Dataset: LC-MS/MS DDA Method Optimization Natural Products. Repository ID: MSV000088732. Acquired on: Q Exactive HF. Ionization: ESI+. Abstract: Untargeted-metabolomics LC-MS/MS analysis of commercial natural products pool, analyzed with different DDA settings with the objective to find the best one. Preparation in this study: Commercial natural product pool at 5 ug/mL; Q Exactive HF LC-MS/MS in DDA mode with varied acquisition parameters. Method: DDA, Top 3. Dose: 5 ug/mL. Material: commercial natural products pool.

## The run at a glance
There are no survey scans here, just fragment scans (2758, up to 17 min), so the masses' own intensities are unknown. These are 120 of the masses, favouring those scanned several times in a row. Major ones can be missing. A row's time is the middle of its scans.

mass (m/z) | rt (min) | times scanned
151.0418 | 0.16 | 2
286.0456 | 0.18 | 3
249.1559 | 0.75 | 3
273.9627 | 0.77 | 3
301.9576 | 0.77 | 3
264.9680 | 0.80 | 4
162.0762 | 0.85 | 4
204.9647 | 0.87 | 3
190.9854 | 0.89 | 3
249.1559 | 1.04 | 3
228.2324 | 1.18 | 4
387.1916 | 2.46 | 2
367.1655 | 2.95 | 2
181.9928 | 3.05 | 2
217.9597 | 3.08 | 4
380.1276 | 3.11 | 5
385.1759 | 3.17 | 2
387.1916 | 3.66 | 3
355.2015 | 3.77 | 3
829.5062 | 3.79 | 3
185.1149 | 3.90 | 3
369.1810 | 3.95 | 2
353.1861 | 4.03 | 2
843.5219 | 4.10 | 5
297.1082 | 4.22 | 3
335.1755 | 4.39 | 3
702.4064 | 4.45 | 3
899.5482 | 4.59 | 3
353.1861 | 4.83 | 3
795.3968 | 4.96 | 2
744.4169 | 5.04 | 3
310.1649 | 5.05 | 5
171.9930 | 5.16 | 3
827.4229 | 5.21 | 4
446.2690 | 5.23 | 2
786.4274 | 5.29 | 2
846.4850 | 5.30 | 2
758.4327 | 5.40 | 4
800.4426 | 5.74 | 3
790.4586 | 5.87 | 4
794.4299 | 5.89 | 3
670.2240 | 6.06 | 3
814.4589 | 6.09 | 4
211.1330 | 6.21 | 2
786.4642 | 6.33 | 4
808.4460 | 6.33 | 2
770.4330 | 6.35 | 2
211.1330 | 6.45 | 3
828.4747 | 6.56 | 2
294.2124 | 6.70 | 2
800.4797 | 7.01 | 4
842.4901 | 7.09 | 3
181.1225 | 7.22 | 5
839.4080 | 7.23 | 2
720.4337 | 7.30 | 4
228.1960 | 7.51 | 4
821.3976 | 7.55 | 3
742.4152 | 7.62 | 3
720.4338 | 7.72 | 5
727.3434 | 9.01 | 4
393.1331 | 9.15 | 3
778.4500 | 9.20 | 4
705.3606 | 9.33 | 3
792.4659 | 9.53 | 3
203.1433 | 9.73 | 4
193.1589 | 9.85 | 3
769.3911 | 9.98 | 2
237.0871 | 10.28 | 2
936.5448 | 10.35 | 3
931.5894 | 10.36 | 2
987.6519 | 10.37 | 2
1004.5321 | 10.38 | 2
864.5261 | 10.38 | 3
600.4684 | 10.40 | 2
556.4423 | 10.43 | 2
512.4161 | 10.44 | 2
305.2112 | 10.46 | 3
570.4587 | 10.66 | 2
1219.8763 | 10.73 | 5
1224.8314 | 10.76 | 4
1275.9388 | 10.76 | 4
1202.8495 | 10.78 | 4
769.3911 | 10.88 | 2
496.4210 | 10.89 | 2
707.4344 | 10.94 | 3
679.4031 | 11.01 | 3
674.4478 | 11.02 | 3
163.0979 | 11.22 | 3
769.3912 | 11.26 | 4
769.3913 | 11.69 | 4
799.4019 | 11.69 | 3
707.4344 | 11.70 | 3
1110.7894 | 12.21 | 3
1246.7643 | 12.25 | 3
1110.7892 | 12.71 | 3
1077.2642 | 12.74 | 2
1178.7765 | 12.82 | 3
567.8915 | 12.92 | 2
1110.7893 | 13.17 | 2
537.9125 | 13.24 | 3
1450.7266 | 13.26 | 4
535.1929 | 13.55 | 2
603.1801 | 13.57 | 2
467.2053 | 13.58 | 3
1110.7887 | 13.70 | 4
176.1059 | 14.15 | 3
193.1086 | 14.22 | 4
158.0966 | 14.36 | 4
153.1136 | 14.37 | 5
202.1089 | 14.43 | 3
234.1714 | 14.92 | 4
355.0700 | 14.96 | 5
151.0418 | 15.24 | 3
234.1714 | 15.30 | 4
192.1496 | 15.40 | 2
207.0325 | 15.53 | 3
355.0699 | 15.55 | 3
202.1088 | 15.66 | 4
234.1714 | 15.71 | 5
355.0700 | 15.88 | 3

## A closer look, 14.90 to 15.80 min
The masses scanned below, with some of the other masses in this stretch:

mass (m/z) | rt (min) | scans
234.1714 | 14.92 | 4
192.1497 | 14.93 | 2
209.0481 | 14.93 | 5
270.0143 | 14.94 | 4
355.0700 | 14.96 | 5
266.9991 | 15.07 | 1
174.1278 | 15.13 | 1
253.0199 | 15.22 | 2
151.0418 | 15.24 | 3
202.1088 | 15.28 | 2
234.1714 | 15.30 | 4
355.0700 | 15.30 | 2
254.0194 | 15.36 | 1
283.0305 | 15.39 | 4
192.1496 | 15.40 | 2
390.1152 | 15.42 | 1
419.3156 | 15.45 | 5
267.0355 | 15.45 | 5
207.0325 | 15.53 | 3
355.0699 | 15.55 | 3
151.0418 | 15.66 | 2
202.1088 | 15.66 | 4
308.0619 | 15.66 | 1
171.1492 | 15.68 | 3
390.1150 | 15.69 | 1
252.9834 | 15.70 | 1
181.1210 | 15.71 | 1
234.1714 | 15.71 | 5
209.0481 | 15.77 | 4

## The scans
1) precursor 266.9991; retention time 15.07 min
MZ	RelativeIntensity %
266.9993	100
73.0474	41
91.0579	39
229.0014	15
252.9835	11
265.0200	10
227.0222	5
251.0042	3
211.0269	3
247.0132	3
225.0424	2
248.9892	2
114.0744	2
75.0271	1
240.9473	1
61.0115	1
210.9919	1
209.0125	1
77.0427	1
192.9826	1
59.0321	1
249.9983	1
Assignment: Likely metal adduct ion. (p = 0.59)

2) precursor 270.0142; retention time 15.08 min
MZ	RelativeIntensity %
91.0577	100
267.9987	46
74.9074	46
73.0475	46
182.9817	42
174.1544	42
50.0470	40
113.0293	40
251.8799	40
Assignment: Likely siloxane background ion. A better scan would help confirm this. (p = 0.93)

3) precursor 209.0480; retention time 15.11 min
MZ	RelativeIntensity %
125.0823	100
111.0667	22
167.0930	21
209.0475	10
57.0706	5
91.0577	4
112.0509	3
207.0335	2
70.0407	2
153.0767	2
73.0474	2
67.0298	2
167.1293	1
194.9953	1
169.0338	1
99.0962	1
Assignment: By mass alone: 111.0667 C4H7N4+.

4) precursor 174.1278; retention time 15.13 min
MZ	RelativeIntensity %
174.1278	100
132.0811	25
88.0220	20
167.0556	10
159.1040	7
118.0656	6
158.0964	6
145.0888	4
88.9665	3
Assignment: [M+H]+ of C12H15N, probably 2,2,4-Trimethyl-1,2-dihydroquinoline, CC1=CC(C)(C)Nc2ccccc21. (p = 0.75).
Peaks:
  m/z 118.0656 C8H8N+
  m/z 132.0811 C9H10N+
  m/z 145.0888 C10H11N+•
  m/z 158.0964 C11H12N+
  m/z 159.1040 C11H13N+•
  m/z 174.1278 C12H16N+ precursor
Possible structures for C12H15N [M+H]+ (probability):
  75% 2,2,4-Trimethyl-1,2-dihydroquinoline, CC1=CC(C)(C)Nc2ccccc21
  25% not listed

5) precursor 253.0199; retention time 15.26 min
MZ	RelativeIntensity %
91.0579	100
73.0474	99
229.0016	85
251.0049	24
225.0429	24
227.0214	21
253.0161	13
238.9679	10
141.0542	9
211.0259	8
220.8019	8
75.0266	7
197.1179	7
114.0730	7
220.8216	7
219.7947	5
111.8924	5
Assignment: Probably not a sample metabolite as such: iron adduct ion, FeC7H17O4S+. (p = 0.92)

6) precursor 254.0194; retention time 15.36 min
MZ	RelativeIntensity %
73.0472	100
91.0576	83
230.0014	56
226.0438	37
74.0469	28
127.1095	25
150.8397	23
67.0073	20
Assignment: Likely metal adduct ion. A better scan would help confirm this. (p = 0.92)

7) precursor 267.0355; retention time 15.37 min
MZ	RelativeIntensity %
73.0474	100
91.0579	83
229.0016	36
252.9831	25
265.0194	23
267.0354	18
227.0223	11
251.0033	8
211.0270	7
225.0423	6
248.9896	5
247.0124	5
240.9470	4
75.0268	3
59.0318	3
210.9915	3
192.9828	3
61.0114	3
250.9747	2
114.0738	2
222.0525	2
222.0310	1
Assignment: Likely metal adduct ion. A better scan would help confirm this. (p = 0.95)

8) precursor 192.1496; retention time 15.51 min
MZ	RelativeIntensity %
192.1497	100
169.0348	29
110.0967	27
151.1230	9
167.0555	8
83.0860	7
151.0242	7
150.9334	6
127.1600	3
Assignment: Best ion formula, uncertain: C11H18N3+.

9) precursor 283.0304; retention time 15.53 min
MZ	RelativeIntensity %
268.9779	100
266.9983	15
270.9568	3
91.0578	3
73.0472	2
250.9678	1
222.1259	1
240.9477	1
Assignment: Likely inorganic or metal-containing ion. (p = 0.80)

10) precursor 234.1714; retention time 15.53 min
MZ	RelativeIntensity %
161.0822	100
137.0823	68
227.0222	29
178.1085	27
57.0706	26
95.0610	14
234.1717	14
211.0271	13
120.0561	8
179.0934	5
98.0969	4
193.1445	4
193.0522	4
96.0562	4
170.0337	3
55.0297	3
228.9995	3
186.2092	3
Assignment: Ion C12H20N5+, likely [M+H]+ of C12H19N5; structure open. (p = 0.75).
Peaks:
  m/z 57.0706 C4H9+
  m/z 95.0610 C5H7N2+
  m/z 98.0969 C6H12N+
  m/z 120.0561 C6H6N3+
  m/z 137.0823 C6H9N4+
  m/z 161.0822 C8H9N4+
  m/z 178.1085 C8H12N5+
  m/z 193.1445 C10H17N4+
  m/z 234.1717 C12H20N5+ precursor

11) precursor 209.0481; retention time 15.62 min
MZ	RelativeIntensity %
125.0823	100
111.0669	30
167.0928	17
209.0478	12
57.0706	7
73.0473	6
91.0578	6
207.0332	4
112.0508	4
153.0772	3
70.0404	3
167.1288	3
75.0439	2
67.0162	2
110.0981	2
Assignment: By mass alone: 111.0669 C4H7N4+.

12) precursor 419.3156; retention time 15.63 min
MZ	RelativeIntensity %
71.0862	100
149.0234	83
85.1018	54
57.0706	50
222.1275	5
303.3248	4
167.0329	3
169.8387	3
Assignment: Ion C26H43O4+, likely [M+H]+ of C26H42O4; structure open. (p = 0.98). Likely class: Benzene and substituted derivatives.
Peaks:
  m/z 57.0706 C4H9+
  m/z 71.0862 C5H11+
  m/z 85.1018 C6H13+
  m/z 149.0234 C8H5O3+

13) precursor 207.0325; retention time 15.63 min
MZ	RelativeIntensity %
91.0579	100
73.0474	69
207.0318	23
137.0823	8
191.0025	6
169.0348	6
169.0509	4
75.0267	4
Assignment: Likely metal adduct ion. (p = 0.89)

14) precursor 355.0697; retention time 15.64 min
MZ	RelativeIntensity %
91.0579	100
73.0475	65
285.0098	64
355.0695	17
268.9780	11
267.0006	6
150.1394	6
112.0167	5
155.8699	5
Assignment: Likely siloxane background ion. (p = 0.95)

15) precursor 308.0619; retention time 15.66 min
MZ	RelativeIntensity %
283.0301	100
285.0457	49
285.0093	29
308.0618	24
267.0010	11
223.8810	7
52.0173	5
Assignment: Likely metal adduct ion. (p = 0.62)

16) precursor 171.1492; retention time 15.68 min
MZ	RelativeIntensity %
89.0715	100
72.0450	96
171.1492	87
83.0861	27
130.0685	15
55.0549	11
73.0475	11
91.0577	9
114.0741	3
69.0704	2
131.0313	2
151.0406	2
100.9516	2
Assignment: Ion C9H19N2O+, likely [M+H]+ of C9H18N2O; structure open. (p = 0.89).
Peaks:
  m/z 55.0549 C4H7+
  m/z 72.0450 C3H6NO+
  m/z 83.0861 C6H11+
  m/z 89.0715 C3H9N2O+
  m/z 171.1492 C9H19N2O+ precursor
Possible structures for C9H18N2O [M+H]+ (probability):
  15% 3-Cyclohexyl-1,1-dimethylurea, CN(C)C(=O)NC1CCCCC1
  85% not listed

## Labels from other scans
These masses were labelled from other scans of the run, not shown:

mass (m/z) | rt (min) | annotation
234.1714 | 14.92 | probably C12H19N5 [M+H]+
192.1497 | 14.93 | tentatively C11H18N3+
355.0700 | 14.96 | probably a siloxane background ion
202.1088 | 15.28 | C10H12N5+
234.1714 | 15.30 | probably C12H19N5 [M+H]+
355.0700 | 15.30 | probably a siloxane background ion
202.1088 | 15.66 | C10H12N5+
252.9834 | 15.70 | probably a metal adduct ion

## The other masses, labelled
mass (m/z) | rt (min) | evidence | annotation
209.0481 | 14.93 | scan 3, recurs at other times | not assigned (perhaps background, or a peak's tail)
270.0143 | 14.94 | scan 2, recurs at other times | probably a siloxane background ion (perhaps background, or a peak's tail)
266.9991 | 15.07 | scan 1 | probably a metal adduct ion
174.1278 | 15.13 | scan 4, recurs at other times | likely 2,2,4-Trimethyl-1,2-dihydroquinoline, C12H15N [M+H]+, usually a lab contaminant (perhaps background, or a peak's tail)
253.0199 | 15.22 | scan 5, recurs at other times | probably an iron adduct ion (perhaps background, or a peak's tail)
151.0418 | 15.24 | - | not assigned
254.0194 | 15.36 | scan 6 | probably a metal adduct ion
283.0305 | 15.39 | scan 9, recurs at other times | probably an inorganic or metal-containing ion (perhaps background, or a peak's tail)
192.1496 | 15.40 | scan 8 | tentatively C11H18N3+
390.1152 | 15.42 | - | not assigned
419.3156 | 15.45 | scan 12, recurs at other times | probably C26H42O4 [M+H]+ (perhaps background, or a peak's tail)
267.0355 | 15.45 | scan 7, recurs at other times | probably a metal adduct ion (perhaps background, or a peak's tail)
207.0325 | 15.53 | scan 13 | probably a metal adduct ion
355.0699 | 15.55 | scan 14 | probably a siloxane background ion
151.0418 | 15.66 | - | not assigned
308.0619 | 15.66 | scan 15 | probably a metal adduct ion
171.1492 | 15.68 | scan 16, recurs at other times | probably C9H18N2O [M+H]+ (perhaps background, or a peak's tail)
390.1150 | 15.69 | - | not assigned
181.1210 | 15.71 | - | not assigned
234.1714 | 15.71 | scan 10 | probably C12H19N5 [M+H]+
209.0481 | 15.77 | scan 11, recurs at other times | not assigned (perhaps background, or a peak's tail)